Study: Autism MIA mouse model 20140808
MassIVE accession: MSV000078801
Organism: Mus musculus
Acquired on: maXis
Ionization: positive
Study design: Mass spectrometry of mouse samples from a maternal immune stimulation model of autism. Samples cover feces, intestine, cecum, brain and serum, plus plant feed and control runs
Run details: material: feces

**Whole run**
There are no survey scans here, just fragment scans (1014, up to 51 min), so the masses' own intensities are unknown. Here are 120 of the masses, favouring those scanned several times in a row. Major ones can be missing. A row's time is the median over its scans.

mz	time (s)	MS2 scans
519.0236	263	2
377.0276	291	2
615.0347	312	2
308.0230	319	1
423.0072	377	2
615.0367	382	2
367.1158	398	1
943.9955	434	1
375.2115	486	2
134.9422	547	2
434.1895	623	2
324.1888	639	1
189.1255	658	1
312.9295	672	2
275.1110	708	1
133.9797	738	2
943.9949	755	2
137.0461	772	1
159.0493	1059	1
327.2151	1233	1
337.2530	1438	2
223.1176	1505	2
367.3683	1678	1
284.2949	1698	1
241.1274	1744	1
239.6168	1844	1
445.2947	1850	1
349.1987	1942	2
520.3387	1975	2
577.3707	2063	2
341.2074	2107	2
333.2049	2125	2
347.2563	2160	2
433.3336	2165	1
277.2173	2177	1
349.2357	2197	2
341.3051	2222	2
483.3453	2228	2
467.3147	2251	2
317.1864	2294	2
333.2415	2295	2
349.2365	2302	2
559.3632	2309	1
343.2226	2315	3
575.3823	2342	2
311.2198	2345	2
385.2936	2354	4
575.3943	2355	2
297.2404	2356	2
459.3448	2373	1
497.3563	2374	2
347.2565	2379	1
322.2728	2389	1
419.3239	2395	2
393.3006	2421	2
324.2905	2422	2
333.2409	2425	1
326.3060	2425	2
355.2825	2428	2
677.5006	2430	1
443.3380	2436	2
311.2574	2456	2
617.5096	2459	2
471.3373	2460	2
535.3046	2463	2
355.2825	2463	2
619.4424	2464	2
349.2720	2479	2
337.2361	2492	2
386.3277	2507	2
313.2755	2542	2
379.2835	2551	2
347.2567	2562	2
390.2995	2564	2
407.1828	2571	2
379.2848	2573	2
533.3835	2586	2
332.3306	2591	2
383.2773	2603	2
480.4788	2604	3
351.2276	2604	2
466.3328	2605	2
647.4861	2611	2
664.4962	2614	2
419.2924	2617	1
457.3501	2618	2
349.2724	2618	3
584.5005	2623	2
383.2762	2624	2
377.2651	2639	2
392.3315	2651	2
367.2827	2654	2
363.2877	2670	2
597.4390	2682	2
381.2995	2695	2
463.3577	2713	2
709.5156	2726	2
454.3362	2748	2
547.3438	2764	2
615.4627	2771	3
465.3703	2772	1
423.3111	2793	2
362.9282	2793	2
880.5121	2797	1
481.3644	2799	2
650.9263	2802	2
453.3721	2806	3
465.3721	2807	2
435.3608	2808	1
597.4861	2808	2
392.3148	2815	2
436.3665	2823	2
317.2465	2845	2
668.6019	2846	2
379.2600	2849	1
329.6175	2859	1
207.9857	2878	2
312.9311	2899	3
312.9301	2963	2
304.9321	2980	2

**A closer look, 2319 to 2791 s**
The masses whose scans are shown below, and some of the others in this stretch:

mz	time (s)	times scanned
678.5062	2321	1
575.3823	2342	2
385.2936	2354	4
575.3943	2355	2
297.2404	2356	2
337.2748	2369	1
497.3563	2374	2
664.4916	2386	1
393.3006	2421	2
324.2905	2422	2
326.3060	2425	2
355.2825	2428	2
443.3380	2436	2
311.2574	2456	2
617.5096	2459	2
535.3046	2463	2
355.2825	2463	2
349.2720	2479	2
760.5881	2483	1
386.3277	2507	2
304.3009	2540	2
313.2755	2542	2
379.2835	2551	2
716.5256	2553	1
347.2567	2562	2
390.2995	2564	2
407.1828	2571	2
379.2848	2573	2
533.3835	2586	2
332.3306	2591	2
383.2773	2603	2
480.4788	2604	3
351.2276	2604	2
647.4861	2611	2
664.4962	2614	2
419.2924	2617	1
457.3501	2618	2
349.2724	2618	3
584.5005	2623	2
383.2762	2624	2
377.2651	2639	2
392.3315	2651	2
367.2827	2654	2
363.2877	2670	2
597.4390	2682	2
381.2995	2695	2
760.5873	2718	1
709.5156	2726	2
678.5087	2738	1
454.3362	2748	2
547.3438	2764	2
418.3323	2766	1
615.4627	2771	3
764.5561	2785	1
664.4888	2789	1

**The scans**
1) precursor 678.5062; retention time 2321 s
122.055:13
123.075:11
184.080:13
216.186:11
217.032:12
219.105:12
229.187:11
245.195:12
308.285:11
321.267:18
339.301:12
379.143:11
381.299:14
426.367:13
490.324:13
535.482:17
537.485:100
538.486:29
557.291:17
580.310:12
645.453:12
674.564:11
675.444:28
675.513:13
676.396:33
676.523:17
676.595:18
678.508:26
Ion formula probably C36H73NO8P+. Much of the strong signal is not assigned to this ion.

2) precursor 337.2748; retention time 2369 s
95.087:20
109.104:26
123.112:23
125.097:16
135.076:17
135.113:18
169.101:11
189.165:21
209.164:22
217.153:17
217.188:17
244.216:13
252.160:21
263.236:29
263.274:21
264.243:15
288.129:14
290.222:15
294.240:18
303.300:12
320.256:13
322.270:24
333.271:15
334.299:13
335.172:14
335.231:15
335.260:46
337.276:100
Ion formula probably C21H37O3+.

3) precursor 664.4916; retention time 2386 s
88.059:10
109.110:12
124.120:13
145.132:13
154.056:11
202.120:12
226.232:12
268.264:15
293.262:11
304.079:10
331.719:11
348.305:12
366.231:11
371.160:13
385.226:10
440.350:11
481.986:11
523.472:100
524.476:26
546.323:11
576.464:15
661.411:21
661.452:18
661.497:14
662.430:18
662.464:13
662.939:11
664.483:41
Likely the lipid PE 30:0 (C35H70NO8P, [M+H]+).

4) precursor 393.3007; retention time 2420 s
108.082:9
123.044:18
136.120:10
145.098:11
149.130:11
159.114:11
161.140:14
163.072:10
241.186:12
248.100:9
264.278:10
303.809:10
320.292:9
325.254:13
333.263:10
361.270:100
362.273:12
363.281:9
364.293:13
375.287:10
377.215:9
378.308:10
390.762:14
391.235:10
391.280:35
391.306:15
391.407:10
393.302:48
Ion formula probably C24H41O4+.

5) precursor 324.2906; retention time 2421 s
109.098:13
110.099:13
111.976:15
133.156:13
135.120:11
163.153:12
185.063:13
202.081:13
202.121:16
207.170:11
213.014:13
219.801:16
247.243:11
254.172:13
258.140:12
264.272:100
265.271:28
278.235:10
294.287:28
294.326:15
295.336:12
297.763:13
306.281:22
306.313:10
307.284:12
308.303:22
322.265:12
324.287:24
Ion formula probably C20H38NO2+. Much of the strong signal is not assigned to this ion.

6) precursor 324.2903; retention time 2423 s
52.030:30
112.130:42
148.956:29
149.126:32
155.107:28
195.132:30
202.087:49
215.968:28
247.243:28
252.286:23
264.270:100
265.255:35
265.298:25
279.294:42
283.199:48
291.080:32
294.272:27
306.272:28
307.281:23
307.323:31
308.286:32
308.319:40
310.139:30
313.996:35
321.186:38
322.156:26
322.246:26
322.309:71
Ion formula probably C20H38NO2+. Much of the strong signal is not assigned to this ion.

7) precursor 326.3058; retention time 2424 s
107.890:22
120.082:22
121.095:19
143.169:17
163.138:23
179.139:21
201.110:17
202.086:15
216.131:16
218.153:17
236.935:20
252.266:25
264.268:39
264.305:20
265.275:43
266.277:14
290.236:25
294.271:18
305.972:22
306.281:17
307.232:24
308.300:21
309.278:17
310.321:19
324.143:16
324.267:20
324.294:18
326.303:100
Ion formula probably C20H40NO2+. Much of the strong signal is not assigned to this ion.

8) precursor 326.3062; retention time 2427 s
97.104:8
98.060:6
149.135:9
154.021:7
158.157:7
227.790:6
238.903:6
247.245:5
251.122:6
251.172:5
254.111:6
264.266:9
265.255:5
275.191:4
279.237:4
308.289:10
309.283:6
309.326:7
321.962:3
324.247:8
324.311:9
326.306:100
Ion formula probably C20H40NO2+.

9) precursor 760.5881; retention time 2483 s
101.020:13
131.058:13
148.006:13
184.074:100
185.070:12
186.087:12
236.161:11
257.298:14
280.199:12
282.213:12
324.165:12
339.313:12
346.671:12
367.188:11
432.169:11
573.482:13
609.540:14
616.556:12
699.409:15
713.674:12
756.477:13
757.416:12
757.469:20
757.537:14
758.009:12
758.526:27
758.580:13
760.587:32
Likely the lipid PC 34:1 (C42H82NO8P, [M+H]+).

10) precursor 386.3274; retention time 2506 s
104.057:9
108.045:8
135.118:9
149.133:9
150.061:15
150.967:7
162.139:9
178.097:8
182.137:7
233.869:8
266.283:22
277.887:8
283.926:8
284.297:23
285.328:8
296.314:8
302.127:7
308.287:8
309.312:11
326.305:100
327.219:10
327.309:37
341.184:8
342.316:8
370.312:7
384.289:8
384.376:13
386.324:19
Ion formula probably C22H44NO4+. (p = 0.81).
Peak assignments: m/z 108.045 C6H6NO+; m/z 135.118 C10H15+; m/z 149.133 C11H17+; m/z 266.283 C18H36N+ (C4H8O4 lost); m/z 284.297 C18H38NO+ (C4H6O3 lost); m/z 309.312 C21H41O+ (CH3NO3 lost); m/z 326.305 C20H40NO2+ (C2H4O2 lost); m/z 386.324 precursor

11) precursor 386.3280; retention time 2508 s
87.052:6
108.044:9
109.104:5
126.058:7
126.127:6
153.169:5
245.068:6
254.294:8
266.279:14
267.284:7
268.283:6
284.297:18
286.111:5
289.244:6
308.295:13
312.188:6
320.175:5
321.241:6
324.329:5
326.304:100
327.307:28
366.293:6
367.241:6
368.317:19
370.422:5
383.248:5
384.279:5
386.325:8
Ion formula probably C22H44NO4+. (p = 0.86).
Peak assignments: m/z 108.044 C6H6NO+; m/z 126.127 C8H16N+; m/z 284.297 C18H38NO+ (C4H6O3 lost); m/z 308.295 C20H38NO+ (C2H6O3 lost); m/z 326.304 C20H40NO2+ (C2H4O2 lost); m/z 368.317 C22H42NO3+ (H2O lost); m/z 386.325 precursor

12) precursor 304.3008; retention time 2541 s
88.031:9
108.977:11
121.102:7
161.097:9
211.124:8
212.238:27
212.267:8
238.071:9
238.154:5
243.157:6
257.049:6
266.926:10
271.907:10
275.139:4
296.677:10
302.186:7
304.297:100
[M]+ of C21H38N; a weak lead is Benzododecinium, CCCCCCCCCCCC[N+](C)(C)Cc1ccccc1 or something close to it.

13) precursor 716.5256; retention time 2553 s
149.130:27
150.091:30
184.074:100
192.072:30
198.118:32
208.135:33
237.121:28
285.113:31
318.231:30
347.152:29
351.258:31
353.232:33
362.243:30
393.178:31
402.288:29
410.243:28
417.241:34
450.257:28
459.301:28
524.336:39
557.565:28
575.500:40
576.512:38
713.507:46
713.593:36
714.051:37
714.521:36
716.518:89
Ion formula probably C39H75NO8P+. (p = 0.57).
Peak assignments: m/z 150.091 C9H12NO+; m/z 285.113 C17H17O4+; m/z 353.232 C20H33O5+; m/z 362.243 C18H37NO4P+; m/z 417.241 C21H38O6P+; m/z 524.336 C25H51NO8P+ (C14H24 lost); m/z 575.500 C37H67O4+ (C2H8NO4P lost); m/z 576.512 C33H71NO4P+ (C6H4O4 lost); m/z 716.518 precursor

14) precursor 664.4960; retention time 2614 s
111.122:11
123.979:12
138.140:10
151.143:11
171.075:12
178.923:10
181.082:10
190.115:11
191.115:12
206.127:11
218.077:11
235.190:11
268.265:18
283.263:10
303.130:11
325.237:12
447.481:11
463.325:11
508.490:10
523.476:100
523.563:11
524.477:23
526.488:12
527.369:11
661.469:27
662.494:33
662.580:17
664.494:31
Tentatively the lipid PE 30:0 (C35H70NO8P, [M+H]+). (p = 0.69).
Peak assignments: m/z 123.979 CH3NO4P+; m/z 218.077 C5H17NO6P+; m/z 235.190 C12H27O4+; m/z 268.265 C17H34NO+; m/z 283.263 C18H35O2+; m/z 325.237 C19H33O4+; m/z 523.476 C33H63O4+ (C2H8NO4P lost); m/z 527.369 C26H56O8P+ (C9H15N lost); m/z 664.494 precursor

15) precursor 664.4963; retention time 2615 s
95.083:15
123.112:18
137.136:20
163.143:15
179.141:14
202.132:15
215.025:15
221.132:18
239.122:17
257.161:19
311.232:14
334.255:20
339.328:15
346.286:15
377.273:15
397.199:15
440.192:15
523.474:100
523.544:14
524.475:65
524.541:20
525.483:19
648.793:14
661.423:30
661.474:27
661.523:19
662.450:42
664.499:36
Likely the lipid PE 30:0 (C35H70NO8P, [M+H]+). (p = 0.74).
Peak assignments: m/z 179.141 C12H19O+; m/z 311.232 C15H36O4P+; m/z 334.255 C24H32N+; m/z 339.328 C22H43O2+; m/z 397.199 C17H34O8P+; m/z 523.474 C33H63O4+ (C2H8NO4P lost); m/z 524.541 C34H70NO2+ (CHO6P lost)

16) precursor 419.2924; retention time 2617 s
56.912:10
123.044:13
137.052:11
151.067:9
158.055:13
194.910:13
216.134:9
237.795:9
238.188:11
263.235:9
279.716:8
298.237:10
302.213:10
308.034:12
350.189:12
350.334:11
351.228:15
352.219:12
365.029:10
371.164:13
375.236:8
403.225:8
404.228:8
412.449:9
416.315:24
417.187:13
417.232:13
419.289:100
Ion formula probably C24H39N2O4+.

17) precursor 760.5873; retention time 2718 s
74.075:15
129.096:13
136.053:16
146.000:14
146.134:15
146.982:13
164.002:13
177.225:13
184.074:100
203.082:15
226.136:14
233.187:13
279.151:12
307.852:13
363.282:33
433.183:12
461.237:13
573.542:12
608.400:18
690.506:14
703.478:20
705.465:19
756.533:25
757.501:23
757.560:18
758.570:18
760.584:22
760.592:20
Likely the lipid PC 34:1 (C42H82NO8P, [M+H]+).

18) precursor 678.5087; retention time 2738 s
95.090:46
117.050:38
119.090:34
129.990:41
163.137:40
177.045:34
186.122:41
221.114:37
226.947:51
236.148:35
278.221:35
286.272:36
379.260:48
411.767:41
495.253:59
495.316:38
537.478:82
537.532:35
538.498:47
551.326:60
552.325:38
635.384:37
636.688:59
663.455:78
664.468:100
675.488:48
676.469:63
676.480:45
Ion formula probably C36H73NO8P+.

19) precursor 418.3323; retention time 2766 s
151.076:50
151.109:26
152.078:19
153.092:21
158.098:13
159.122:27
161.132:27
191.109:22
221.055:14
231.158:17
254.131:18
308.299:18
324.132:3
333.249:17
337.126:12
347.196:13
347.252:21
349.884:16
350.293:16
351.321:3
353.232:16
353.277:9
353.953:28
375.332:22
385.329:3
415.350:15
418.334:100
Ion formula probably C26H44NO3+. Much of the strong signal is not assigned to this ion.

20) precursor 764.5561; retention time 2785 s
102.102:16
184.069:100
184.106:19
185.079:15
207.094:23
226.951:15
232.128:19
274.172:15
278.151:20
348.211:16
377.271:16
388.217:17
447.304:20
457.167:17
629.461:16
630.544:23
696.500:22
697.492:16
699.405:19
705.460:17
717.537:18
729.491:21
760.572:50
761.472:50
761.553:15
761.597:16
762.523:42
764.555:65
Ion formula probably C44H79NO7P+.

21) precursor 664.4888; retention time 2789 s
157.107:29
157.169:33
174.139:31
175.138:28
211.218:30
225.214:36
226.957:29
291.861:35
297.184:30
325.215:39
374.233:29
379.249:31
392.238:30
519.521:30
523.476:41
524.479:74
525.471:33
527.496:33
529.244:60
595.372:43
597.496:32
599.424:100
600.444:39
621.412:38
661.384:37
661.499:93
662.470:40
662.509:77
Ion formula probably C35H71NO8P+. Much of the strong signal is not assigned to this ion.

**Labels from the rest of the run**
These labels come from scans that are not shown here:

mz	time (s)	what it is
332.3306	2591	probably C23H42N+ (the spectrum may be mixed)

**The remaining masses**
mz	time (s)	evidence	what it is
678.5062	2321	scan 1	tentatively C36H73NO8P+ (the spectrum may be mixed)
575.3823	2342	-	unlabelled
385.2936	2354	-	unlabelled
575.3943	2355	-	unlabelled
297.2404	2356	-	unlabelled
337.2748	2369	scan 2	tentatively C21H37O3+
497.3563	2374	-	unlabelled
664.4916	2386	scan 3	likely PE 30:0, C35H70NO8P [M+H]+
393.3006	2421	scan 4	tentatively C24H41O4+
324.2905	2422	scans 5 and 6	tentatively C20H38NO2+ (the spectrum may be mixed)
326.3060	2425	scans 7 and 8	tentatively C20H40NO2+ (the spectrum may be mixed)
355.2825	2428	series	probably a PEG-type polymer or detergent, in a series with steps of C2H4O
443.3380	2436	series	probably a PEG-type polymer or detergent, in a series with steps of C2H4O
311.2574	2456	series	probably a PEG-type polymer or detergent, in a series with steps of C2H4O
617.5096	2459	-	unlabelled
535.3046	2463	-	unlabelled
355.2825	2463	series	probably a PEG-type polymer or detergent, in a series with steps of C2H4O
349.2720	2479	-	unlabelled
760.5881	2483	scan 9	likely PC 34:1, C42H82NO8P [M+H]+
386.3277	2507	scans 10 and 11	tentatively C22H44NO4+
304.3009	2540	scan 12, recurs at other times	tentatively Benzododecinium or an isomer, C21H38N [M]+, usually a lab contaminant (perhaps background, or a peak's tail)
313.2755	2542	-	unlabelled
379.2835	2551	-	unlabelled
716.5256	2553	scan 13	tentatively C39H75NO8P+
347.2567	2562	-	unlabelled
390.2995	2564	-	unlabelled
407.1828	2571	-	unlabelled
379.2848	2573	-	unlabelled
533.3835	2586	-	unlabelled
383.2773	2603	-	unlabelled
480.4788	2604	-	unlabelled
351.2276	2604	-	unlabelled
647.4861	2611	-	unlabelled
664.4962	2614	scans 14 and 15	likely PE 30:0, C35H70NO8P [M+H]+
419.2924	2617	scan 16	tentatively C24H39N2O4+
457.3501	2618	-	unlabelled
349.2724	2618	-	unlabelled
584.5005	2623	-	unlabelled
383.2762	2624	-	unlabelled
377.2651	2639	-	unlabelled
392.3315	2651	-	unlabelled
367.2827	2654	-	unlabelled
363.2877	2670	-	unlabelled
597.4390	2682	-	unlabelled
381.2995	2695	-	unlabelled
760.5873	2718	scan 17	likely PC 34:1, C42H82NO8P [M+H]+
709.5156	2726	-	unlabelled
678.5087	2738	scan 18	tentatively C36H73NO8P+
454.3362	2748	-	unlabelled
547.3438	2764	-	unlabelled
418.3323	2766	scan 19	tentatively C26H44NO3+ (the spectrum may be mixed)
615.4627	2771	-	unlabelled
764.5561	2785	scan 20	tentatively C44H79NO7P+
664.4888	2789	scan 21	tentatively C35H71NO8P+ (the spectrum may be mixed)